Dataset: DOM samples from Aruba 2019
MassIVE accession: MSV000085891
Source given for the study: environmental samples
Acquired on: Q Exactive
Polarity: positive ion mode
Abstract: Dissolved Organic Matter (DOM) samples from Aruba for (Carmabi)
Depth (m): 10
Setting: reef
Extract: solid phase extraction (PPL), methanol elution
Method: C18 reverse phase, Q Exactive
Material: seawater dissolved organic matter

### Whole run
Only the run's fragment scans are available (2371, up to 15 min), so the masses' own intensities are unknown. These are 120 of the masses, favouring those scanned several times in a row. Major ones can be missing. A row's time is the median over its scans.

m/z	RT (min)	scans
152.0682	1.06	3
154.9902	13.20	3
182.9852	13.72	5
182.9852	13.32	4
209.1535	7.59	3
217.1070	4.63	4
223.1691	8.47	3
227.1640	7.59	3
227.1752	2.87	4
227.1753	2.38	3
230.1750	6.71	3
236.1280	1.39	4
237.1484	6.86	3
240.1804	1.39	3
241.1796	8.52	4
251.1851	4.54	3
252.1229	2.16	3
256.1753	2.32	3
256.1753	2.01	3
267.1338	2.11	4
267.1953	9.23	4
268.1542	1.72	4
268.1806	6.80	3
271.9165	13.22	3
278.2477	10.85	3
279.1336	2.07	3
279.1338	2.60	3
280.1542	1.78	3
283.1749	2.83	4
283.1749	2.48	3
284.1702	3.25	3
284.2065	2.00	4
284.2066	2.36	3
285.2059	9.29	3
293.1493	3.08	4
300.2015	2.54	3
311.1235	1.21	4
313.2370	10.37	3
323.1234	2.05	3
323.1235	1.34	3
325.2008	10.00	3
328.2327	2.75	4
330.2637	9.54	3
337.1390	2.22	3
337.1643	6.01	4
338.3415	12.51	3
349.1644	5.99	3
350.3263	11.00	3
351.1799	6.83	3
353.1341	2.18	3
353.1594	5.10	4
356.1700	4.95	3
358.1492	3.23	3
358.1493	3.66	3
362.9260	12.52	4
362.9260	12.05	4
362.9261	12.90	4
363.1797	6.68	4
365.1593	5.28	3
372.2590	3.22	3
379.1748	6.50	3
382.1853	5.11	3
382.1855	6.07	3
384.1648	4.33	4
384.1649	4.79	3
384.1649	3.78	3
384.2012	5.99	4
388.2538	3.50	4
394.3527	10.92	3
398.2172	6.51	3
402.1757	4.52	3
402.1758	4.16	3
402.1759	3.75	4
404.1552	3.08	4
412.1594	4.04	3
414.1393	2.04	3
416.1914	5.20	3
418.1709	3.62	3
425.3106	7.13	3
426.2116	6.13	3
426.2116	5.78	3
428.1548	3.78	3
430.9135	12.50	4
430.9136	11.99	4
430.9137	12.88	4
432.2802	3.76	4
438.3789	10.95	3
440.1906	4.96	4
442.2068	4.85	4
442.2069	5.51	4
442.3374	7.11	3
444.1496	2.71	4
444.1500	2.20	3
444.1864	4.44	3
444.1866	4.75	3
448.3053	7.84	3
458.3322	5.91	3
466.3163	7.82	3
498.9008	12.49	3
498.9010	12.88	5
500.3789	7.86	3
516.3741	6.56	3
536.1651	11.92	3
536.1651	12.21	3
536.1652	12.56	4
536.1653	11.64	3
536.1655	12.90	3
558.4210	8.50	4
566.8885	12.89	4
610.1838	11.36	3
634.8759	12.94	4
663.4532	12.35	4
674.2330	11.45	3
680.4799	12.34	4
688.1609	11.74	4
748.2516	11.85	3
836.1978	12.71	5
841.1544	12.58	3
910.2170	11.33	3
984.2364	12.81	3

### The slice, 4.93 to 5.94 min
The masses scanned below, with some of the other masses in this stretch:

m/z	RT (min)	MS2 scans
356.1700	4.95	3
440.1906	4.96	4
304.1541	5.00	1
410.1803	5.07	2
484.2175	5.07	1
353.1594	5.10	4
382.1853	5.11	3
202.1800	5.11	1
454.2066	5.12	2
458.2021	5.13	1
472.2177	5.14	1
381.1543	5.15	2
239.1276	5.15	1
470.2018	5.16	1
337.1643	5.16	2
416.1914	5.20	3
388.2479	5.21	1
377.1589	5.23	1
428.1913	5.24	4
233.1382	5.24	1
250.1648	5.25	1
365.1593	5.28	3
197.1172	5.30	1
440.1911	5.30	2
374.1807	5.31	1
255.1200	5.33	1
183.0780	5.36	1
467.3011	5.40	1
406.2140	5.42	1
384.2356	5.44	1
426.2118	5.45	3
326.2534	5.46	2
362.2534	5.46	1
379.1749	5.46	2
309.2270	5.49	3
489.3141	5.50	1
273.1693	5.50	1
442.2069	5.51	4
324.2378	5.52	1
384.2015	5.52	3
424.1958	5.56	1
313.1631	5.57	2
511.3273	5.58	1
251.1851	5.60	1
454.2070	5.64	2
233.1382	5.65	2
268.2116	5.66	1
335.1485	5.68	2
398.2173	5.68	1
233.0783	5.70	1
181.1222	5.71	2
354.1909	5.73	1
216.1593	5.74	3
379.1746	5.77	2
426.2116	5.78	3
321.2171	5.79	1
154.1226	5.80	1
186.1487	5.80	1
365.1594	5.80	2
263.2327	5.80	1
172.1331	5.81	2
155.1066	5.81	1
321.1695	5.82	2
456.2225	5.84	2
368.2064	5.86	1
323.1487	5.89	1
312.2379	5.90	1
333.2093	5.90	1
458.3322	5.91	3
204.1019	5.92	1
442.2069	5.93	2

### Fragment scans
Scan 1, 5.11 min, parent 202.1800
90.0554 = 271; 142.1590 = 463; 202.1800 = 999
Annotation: Ion C11H24NO2+, likely [M+H]+ of C11H23NO2; structure open. Confidence 0.97.
Peaks:
90.0554 C3H8NO2+
142.1590 C9H20N+
202.1800 C11H24NO2+ (precursor)

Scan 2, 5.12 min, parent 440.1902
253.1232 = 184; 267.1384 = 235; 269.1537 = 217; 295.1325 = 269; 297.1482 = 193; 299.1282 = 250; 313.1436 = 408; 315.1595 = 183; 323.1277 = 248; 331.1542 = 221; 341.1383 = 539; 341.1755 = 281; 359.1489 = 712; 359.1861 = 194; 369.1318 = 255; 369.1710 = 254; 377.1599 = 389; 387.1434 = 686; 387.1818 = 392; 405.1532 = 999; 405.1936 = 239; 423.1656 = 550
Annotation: Ion C21H30NO9+, likely [M+NH4]+ of C21H26O9; structure open. Confidence 0.97.
Peaks:
267.1384 C18H19O2+
269.1537 C18H21O2+
295.1325 C19H19O3+
297.1482 C19H21O3+
299.1282 C18H19O4+
313.1436 C19H21O4+
315.1595 C19H23O4+
323.1277 C20H19O4+
331.1542 C19H23O5+
341.1383 C20H21O5+
359.1489 C20H23O6+
377.1599 C20H25O7+
387.1434 C21H23O7+
423.1656 C21H27O9+

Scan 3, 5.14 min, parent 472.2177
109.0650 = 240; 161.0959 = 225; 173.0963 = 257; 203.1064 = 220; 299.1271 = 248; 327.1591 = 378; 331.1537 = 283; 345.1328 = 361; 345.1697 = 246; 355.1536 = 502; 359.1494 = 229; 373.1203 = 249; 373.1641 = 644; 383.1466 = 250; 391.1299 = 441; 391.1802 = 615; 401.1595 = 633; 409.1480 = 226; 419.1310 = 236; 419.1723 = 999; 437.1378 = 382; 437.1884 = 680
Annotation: Ion C22H34NO10+, likely [M+NH4]+ of C22H30O10; structure open. Confidence 0.89.
Peaks:
109.0650 C7H9O+
161.0959 C11H13O+
173.0963 C12H13O+
203.1064 C13H15O2+
327.1591 C20H23O4+
331.1537 C19H23O5+
345.1328 C19H21O6+
345.1697 C20H25O5+
355.1536 C21H23O5+
359.1494 C20H23O6+
373.1641 C21H25O6+
401.1595 C22H25O7+

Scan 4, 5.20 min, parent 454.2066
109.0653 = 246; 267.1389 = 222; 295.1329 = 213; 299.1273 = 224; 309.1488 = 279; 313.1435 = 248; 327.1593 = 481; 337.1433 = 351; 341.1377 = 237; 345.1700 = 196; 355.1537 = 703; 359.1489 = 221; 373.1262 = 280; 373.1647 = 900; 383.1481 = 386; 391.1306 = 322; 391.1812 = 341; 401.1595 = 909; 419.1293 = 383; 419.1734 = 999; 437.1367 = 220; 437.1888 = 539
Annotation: Ion C22H32NO9+, likely [M+NH4]+ of C22H28O9; structure open. Confidence 0.93.
Peaks:
109.0653 C7H9O+
295.1329 C19H19O3+
309.1488 C20H21O3+
313.1435 C19H21O4+
327.1593 C20H23O4+
337.1433 C21H21O4+
345.1700 C20H25O5+
355.1537 C21H23O5+
359.1489 C20H23O6+
373.1647 C21H25O6+
401.1595 C22H25O7+

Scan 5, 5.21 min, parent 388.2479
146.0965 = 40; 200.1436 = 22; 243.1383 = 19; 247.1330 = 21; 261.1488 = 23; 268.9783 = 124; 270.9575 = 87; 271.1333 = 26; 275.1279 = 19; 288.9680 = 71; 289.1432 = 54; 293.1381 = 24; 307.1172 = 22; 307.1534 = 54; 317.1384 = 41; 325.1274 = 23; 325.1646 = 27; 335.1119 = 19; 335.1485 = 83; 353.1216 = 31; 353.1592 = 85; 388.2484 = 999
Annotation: By mass alone: 146.0965 C10H12N+.

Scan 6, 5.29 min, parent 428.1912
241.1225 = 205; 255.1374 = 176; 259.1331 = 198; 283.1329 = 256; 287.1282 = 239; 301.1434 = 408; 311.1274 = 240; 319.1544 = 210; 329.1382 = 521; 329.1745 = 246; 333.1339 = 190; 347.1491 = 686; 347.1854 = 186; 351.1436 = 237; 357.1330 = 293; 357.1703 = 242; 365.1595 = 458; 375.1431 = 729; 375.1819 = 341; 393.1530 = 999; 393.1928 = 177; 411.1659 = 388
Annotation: Ion C20H30NO9+, likely [M+NH4]+ of C20H26O9; structure open. Confidence 0.99.
Peaks:
255.1374 C17H19O2+
259.1331 C16H19O3+
283.1329 C18H19O3+
287.1282 C17H19O4+
301.1434 C18H21O4+
311.1274 C19H19O4+
319.1544 C18H23O5+
329.1382 C19H21O5+
333.1339 C18H21O6+
347.1491 C19H23O6+
351.1436 C18H23O7+
357.1330 C20H21O6+
365.1595 C19H25O7+
411.1659 C20H27O9+

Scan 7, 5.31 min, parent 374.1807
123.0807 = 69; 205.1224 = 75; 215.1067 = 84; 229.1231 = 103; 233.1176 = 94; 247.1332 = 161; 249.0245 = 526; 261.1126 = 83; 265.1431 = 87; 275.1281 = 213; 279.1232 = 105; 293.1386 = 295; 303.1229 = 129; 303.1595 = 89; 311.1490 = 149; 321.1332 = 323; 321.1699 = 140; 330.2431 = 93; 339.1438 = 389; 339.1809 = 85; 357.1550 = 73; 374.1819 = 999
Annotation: Ion C17H28NO8+, likely [M+NH4]+ of C17H24O8; structure open. Confidence 0.79.
Peaks:
123.0807 C8H11O+
205.1224 C13H17O2+
215.1067 C14H15O2+
229.1231 C15H17O2+
233.1176 C14H17O3+
247.1332 C15H19O3+
261.1126 C15H17O4+
265.1431 C15H21O4+
275.1281 C16H19O4+
279.1232 C15H19O5+
293.1386 C16H21O5+
303.1229 C17H19O5+
311.1490 C16H23O6+
321.1332 C17H21O6+
339.1438 C17H23O7+
357.1550 C17H25O8+
374.1819 C17H28NO8+ (precursor)

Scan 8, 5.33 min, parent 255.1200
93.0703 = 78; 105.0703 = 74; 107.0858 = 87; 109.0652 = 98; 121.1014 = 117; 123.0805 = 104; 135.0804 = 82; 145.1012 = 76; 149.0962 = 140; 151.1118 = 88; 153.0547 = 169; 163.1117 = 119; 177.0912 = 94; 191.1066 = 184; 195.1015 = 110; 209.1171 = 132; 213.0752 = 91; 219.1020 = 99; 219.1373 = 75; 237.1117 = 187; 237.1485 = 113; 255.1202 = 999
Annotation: Ion C11H20NaO5+, likely [M+Na]+ of C11H20O5; structure open. Another ion of the same compound would help confirm this. Confidence 0.93.
Peaks:
93.0703 C7H9+
105.0703 C8H9+
107.0858 C8H11+
109.0652 C7H9O+
121.1014 C9H13+
123.0805 C8H11O+
135.0804 C9H11O+
149.0962 C10H13O+
151.1118 C10H15O+
153.0547 C8H9O3+
163.1117 C11H15O+
177.0912 C11H13O2+
195.1015 C11H15O3+
255.1202 C11H20NaO5+ (precursor)

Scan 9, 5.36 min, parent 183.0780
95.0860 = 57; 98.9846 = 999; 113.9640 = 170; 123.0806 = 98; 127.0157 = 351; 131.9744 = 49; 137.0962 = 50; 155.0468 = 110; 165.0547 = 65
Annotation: Tentatively Triethyl phosphate, CCOP(=O)(OCC)OCC (C6H15O4P, [M+H]+). This spectrum alone may not be enough to confirm it. Confidence 0.68.
Ranked candidates for C6H15O4P [M+H]+:
Triethyl phosphate, CCOP(=O)(OCC)OCC 0.68
something else 0.32
Peaks:
98.9846 H4O4P+
127.0157 C2H8O4P+
155.0468 C4H12O4P+

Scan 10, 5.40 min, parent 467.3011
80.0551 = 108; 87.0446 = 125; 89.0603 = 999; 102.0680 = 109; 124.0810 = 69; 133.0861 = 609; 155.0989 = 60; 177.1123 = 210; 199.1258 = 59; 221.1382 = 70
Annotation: Ranked ion formulas (unconfirmed): C26H43O7+, score 0.18. By mass alone: 133.0861 C6H13O3+, 89.0603 C4H9O2+, 87.0446 C4H7O2+. Often a marker: 133.0861 (polyethylene glycol unit), 89.0603 (polyethylene glycol unit); isomers are possible.

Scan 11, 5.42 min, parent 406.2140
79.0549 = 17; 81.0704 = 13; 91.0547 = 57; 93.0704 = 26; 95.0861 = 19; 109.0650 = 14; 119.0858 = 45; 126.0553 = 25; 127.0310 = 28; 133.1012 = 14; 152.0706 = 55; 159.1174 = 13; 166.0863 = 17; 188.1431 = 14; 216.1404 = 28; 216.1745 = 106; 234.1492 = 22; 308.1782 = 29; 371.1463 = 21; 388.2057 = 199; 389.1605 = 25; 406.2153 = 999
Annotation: Tentative composition C23H33ClNO3+. Confidence 0.82.
Peaks:
79.0549 C6H7+
81.0704 C6H9+
91.0547 C7H7+
93.0704 C7H9+
95.0861 C7H11+
109.0650 C7H9O+
119.0858 C9H11+
126.0553 C6H8NO2+
127.0310 C7H8Cl+
133.1012 C10H13+
152.0706 C8H10NO2+
159.1174 C12H15+
166.0863 C9H12NO2+
188.1431 C13H18N+
216.1745 C15H22N+
234.1492 C14H20NO2+
308.1782 C18H27ClNO+
406.2153 C23H33ClNO3+ (precursor)

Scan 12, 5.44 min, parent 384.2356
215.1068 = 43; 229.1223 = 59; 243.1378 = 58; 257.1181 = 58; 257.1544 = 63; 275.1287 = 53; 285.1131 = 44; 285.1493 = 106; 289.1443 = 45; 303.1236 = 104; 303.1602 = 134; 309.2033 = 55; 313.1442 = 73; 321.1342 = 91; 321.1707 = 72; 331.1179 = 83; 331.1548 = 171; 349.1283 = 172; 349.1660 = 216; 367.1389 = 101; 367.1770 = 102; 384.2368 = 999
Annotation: Ion formula C18H35NNaO6+; adduct and structure open. Another ion of the same compound would help confirm this. Much of the strong signal is not assigned to this ion.

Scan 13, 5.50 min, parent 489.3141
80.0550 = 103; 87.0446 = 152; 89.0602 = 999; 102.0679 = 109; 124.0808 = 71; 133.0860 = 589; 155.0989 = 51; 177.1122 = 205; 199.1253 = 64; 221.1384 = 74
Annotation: By mass alone: 133.0860 C6H13O3+, 89.0602 C4H9O2+, 87.0446 C4H7O2+. Often a marker: 133.0860 (polyethylene glycol unit), 89.0602 (polyethylene glycol unit); isomers are possible.

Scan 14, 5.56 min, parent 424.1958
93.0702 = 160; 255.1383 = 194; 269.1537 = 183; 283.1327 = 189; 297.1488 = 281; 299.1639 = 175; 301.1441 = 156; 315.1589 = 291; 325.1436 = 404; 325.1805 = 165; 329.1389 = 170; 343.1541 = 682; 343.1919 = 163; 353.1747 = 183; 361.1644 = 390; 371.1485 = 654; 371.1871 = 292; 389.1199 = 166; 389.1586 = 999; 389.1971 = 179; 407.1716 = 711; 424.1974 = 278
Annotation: Ion C21H30NO8+, likely [M+NH4]+ of C21H26O8; structure open. Confidence 0.91.
Peaks:
93.0702 C7H9+
255.1383 C17H19O2+
269.1537 C18H21O2+
283.1327 C18H19O3+
297.1488 C19H21O3+
299.1639 C19H23O3+
301.1441 C18H21O4+
315.1589 C19H23O4+
325.1436 C20H21O4+
329.1389 C19H21O5+
343.1541 C20H23O5+
361.1644 C20H25O6+
371.1485 C21H23O6+
407.1716 C21H27O8+
424.1974 C21H30NO8+ (precursor)

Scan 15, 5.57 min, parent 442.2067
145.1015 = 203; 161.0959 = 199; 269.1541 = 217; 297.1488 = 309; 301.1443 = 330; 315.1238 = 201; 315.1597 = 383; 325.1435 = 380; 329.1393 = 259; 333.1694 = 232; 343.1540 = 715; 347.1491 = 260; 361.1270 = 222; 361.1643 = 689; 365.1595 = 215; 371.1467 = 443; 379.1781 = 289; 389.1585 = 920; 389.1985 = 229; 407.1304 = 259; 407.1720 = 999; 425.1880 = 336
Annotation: Ion C21H32NO9+, likely [M+NH4]+ of C21H28O9; structure open. Confidence 0.96.
Peaks:
145.1015 C11H13+
161.0959 C11H13O+
269.1541 C18H21O2+
297.1488 C19H21O3+
301.1443 C18H21O4+
315.1238 C18H19O5+
315.1597 C19H23O4+
325.1435 C20H21O4+
329.1393 C19H21O5+
333.1694 C19H25O5+
343.1540 C20H23O5+
347.1491 C19H23O6+
361.1643 C20H25O6+
365.1595 C19H25O7+

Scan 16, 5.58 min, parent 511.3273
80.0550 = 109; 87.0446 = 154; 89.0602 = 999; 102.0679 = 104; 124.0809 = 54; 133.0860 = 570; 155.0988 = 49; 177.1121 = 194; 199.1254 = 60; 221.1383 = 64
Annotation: Ranked ion formulas (unconfirmed): C28H47O8+, score 0.20. By mass alone: 133.0860 C6H13O3+, 89.0602 C4H9O2+, 87.0446 C4H7O2+. Often a marker: 133.0860 (polyethylene glycol unit), 89.0602 (polyethylene glycol unit); isomers are possible.

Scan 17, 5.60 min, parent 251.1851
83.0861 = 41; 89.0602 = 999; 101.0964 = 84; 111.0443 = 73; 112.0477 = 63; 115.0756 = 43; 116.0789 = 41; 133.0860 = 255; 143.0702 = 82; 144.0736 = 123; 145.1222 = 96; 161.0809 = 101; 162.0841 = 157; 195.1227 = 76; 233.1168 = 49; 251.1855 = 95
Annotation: Formula C12H26O5, ion [M+H]+. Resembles Tetraethyleneglycol monobutyl ether (CCCCOCCOCCOCCOCCO) but not peak for peak; possibly an isomer.
Peaks:
83.0861 C6H11+
89.0602 C4H9O2+
101.0964 C6H13O+
133.0860 C6H13O3+
145.1222 C8H17O2+
195.1227 C8H19O5+
251.1855 C12H27O5+ (precursor)

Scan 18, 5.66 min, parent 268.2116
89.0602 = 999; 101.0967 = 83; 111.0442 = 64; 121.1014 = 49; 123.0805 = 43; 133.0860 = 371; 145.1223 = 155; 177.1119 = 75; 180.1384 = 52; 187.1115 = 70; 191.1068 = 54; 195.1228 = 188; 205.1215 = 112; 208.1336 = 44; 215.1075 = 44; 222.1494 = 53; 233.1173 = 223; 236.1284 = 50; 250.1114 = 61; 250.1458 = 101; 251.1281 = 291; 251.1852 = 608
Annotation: Appears at about the same time as scan 17, and the two masses fit one molecule, C12H26O5, as [M+H]+ there and [M+NH4]+ here. Tentatively Tetraethyleneglycol monobutyl ether, CCCCOCCOCCOCCOCCO (C12H26O5, [M+NH4]+). Confidence 0.67.
Ranked candidates for C12H26O5 [M+NH4]+:
Tetraethyleneglycol monobutyl ether, CCCCOCCOCCOCCOCCO 0.67
something else 0.33
Peaks:
89.0602 C4H9O2+
101.0967 C6H13O+
111.0442 C6H7O2+
121.1014 C9H13+
123.0805 C8H11O+
133.0860 C6H13O3+
145.1223 C8H17O2+
180.1384 C11H18NO+
195.1228 C8H19O5+
251.1852 C12H27O5+

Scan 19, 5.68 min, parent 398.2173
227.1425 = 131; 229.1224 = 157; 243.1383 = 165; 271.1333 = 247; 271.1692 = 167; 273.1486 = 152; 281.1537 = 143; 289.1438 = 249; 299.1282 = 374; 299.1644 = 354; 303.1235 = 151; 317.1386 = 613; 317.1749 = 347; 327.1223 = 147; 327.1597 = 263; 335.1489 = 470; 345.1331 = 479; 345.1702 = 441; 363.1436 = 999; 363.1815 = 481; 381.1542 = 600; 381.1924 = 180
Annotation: Ion C20H32NO7+, likely [M+NH4]+ of C20H28O7; structure open. Confidence 0.96.
Peaks:
271.1333 C17H19O3+
271.1692 C18H23O2+
273.1486 C17H21O3+
281.1537 C19H21O2+
289.1438 C17H21O4+
299.1282 C18H19O4+
299.1644 C19H23O3+
303.1235 C17H19O5+
317.1386 C18H21O5+
317.1749 C19H25O4+
327.1597 C20H23O4+
335.1489 C18H23O6+
345.1702 C20H25O5+
363.1815 C20H27O6+
381.1924 C20H29O7+

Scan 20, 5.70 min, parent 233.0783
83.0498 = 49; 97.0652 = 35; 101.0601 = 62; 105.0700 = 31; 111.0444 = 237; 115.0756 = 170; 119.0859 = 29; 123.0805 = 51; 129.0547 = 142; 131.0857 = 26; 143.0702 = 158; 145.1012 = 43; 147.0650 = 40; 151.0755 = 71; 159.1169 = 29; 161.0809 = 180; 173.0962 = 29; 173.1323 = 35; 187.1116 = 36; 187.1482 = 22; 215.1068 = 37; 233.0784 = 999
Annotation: Tentative composition C11H14NaO4+. Confidence 0.54.
Peaks:
83.0498 C5H7O+
97.0652 C6H9O+
101.0601 C5H9O2+
105.0700 C8H9+
111.0444 C6H7O2+
115.0756 C6H11O2+
119.0859 C9H11+
123.0805 C8H11O+
129.0547 C6H9O3+
131.0857 C10H11+
143.0702 C7H11O3+
147.0650 C6H11O4+
151.0755 C9H11O2+
161.0809 C7H13O4+
233.0784 C11H14NaO4+ (precursor)

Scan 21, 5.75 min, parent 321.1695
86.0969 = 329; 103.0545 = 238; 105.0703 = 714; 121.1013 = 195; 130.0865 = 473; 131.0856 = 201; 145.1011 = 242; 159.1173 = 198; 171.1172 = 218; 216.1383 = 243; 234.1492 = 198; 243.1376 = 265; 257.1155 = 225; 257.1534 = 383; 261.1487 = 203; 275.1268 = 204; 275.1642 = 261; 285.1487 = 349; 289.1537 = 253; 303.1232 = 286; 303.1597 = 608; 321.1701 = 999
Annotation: Neutral losses: H2O to 303.1597, 2 H2O to 285.1487, CH2O2 to 275.1642, CH2O2 + H2O to 257.1534. By mass alone: 171.1172 C13H15+, 159.1173 C12H15+, 145.1011 C11H13+, 131.0856 C10H11+, 130.0865 C6H12NO2+, 121.1013 C9H13+, 105.0703 C8H9+, 103.0545 C8H7+, 86.0969 C5H12N+. Often a marker: 86.0969 (leucine or isoleucine immonium); isomers are possible.

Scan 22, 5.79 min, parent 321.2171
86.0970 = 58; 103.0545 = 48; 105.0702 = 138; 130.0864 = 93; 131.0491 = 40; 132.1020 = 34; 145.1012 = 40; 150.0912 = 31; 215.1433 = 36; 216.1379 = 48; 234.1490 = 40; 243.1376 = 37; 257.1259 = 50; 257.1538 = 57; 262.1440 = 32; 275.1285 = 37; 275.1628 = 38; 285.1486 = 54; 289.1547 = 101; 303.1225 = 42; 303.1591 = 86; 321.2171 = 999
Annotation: Likely calcium adduct ion: CaC12H33N4O3+. Confidence 0.52.

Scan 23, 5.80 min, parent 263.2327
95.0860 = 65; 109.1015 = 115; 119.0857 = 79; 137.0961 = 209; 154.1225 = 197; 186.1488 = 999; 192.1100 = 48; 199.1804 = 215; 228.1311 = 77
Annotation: Ranked ion formulas (unconfirmed): C13H31N2O3+, score 0.39.

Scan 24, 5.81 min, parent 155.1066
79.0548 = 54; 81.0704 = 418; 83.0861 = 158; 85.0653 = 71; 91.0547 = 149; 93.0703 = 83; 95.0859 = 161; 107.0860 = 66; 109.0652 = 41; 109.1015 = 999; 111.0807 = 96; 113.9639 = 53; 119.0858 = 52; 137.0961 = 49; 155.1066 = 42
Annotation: Ion formula C9H15O2+; adduct and structure open. Confidence 1.00.
Peaks:
79.0548 C6H7+
81.0704 C6H9+
83.0861 C6H11+
85.0653 C5H9O+
91.0547 C7H7+
93.0703 C7H9+
95.0859 C7H11+
107.0860 C8H11+
109.0652 C7H9O+
109.1015 C8H13+
111.0807 C7H11O+
119.0858 C9H11+
137.0961 C9H13O+
155.1066 C9H15O2+ (precursor)

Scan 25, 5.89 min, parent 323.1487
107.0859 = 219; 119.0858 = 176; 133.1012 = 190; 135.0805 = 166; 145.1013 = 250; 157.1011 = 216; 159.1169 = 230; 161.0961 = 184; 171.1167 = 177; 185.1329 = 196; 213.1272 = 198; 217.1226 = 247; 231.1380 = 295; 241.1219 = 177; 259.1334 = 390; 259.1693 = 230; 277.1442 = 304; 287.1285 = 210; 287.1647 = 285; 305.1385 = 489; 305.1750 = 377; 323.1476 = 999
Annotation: Ion C17H23O6+, likely [M+H]+ of C17H22O6; structure open. Confidence 0.90.
Peaks:
107.0859 C8H11+
119.0858 C9H11+
133.1012 C10H13+
135.0805 C9H11O+
145.1013 C11H13+
157.1011 C12H13+
159.1169 C12H15+
161.0961 C11H13O+
171.1167 C13H15+
185.1329 C14H17+
213.1272 C15H17O+
217.1226 C14H17O2+
231.1380 C15H19O2+
241.1219 C16H17O2+
259.1334 C16H19O3+
277.1442 C16H21O4+
287.1285 C17H19O4+
305.1385 C17H21O5+
323.1476 C17H23O6+ (precursor)

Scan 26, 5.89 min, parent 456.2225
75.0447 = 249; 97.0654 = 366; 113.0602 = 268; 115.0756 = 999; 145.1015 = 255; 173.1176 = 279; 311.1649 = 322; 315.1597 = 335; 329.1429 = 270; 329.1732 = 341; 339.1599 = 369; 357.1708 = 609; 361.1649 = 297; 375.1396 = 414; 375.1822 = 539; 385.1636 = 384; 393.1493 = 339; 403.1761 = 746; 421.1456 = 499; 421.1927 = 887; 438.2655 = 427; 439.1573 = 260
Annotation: Ion C22H34NO9+, likely [M+NH4]+ of C22H30O9; structure open. Confidence 0.94.
Peaks:
75.0447 C3H7O2+
97.0654 C6H9O+
113.0602 C6H9O2+
115.0756 C6H11O2+
145.1015 C11H13+
173.1176 C9H17O3+
311.1649 C20H23O3+
315.1597 C19H23O4+
339.1599 C21H23O4+
357.1708 C21H25O5+
361.1649 C20H25O6+
403.1761 C22H27O7+

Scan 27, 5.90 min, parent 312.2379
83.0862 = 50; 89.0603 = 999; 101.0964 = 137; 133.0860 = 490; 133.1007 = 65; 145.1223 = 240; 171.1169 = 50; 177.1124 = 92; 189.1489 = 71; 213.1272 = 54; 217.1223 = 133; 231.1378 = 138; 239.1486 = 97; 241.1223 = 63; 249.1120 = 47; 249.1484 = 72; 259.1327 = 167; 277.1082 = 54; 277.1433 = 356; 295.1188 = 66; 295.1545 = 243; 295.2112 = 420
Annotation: Tentatively 2-[2-[2-[2-(2-butoxyethoxy)ethoxy]ethoxy]ethoxy]ethanol, CCCCOCCOCCOCCOCCOCCO (C14H30O6, [M+NH4]+). Confidence 0.62.
Ranked candidates for C14H30O6 [M+NH4]+:
2-[2-[2-[2-(2-butoxyethoxy)ethoxy]ethoxy]ethoxy]ethanol, CCCCOCCOCCOCCOCCOCCO 0.62
something else 0.38
Peaks:
83.0862 C6H11+
89.0603 C4H9O2+
101.0964 C6H13O+
133.0860 C6H13O3+
133.1007 C10H13+
145.1223 C8H17O2+
171.1169 C13H15+
239.1486 C10H23O6+
295.2112 C14H31O6+

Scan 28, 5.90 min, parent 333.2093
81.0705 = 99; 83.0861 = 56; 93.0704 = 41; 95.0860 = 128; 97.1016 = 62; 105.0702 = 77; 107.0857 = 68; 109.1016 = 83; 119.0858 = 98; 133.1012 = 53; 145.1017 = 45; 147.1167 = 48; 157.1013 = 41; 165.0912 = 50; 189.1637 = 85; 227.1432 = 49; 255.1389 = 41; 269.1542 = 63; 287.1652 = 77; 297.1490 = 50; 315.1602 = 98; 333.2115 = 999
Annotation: By mass alone: 157.1013 C12H13+, 147.1167 C11H15+, 145.1017 C11H13+, 133.1012 C10H13+, 119.0858 C9H11+, 109.1016 C8H13+, 107.0857 C8H11+, 105.0702 C8H9+, 97.1016 C7H13+, 95.0860 C7H11+, 93.0704 C7H9+.

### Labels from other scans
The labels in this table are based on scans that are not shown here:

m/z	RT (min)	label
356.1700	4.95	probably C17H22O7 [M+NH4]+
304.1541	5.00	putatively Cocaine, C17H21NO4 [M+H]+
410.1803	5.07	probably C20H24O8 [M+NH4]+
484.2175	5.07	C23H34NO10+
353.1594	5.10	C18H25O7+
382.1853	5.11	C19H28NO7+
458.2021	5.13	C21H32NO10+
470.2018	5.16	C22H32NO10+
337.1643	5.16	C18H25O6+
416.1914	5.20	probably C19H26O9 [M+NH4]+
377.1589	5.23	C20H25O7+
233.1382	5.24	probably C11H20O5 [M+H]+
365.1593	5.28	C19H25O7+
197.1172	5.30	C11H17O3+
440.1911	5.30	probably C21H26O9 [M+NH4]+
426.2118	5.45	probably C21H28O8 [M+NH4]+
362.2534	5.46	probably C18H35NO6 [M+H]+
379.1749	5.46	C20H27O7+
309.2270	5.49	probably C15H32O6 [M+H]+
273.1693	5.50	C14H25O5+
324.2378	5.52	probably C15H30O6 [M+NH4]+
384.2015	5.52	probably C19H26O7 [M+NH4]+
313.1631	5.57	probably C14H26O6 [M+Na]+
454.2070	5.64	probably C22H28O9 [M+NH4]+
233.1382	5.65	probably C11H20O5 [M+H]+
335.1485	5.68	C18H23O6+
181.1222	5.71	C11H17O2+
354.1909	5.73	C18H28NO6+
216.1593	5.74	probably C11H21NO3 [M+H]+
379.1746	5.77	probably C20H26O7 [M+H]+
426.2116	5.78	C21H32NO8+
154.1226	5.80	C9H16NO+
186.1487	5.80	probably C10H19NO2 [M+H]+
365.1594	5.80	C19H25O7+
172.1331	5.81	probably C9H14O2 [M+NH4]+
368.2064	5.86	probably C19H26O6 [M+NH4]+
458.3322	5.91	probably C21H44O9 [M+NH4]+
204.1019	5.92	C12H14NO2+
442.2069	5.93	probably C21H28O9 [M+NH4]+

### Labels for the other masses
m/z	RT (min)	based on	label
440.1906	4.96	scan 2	probably C21H26O9 [M+NH4]+
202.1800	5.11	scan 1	probably C11H23NO2 [M+H]+
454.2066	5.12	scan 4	probably C22H28O9 [M+NH4]+
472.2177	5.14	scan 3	probably C22H30O10 [M+NH4]+
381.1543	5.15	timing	probably [M+H-H2O]+ of the molecule that gives 416.1914 (C19H26O9)
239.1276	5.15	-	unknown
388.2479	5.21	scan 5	unknown
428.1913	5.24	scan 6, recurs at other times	probably C20H26O9 [M+NH4]+ (perhaps background, or a peak's tail)
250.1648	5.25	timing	probably [M+NH4]+ of the molecule that gives 255.1200 (C11H20O5)
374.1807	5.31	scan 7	probably C17H24O8 [M+NH4]+
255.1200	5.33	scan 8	probably C11H20O5 [M+Na]+
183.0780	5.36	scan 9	tentatively Triethyl phosphate, C6H15O4P [M+H]+, usually a lab contaminant
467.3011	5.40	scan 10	unknown
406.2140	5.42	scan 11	tentatively C23H33ClNO3+
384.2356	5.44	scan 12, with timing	probably [M+Na]+ of the molecule that gives 362.2534 (C18H35NO6)
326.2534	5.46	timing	probably [M+NH4]+ of the molecule that gives 309.2270 (C15H32O6)
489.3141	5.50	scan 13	unknown
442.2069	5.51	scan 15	probably C21H28O9 [M+NH4]+
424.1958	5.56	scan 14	probably C21H26O8 [M+NH4]+
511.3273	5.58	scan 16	unknown
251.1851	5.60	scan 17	tentatively Tetraethyleneglycol monobutyl ether or an isomer, C12H26O5 [M+H]+, usually a lab contaminant
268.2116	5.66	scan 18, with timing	probably [M+NH4]+ of the molecule that gives 251.1851 (tentatively Tetraethyleneglycol monobutyl ether or an isomer), usually a lab contaminant
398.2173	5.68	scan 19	probably C20H28O7 [M+NH4]+
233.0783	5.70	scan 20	tentatively C11H14NaO4+
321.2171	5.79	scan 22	probably a calcium adduct ion
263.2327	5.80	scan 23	unknown
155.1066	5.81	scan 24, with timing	probably [M+H]+ of the molecule that gives 172.1331 (C9H14O2)
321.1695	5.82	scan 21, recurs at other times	unknown (perhaps background, or a peak's tail)
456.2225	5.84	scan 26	probably C22H30O9 [M+NH4]+
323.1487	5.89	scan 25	probably C17H22O6 [M+H]+
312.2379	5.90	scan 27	tentatively 2-[2-[2-[2-(2-butoxyethoxy)ethoxy]ethoxy]ethoxy]ethanol, C14H30O6 [M+NH4]+, usually a lab contaminant
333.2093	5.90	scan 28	unknown

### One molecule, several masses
- At 5.20 min, 2 masses probably come from one molecule, C19H26O9: 416.1914 [M+NH4]+ and 381.1543 [M+H-H2O]+.
- At 5.33 min, 2 masses probably come from one molecule, C11H20O5: 255.1200 [M+Na]+ and 250.1648 [M+NH4]+.
- At 5.46 min, 2 masses probably come from one molecule, C18H35NO6: 362.2534 [M+H]+ and 384.2356 [M+Na]+.
- At 5.49 min, 2 masses probably come from one molecule, C15H32O6: 309.2270 [M+H]+ and 326.2534 [M+NH4]+.
- At 5.60 min, 2 masses probably come from one molecule, tentatively Tetraethyleneglycol monobutyl ether or an isomer (C12H26O5), usually a lab contaminant: 251.1851 [M+H]+ and 268.2116 [M+NH4]+.
- At 5.81 min, 2 masses probably come from one molecule, C9H14O2: 172.1331 [M+NH4]+ and 155.1066 [M+H]+.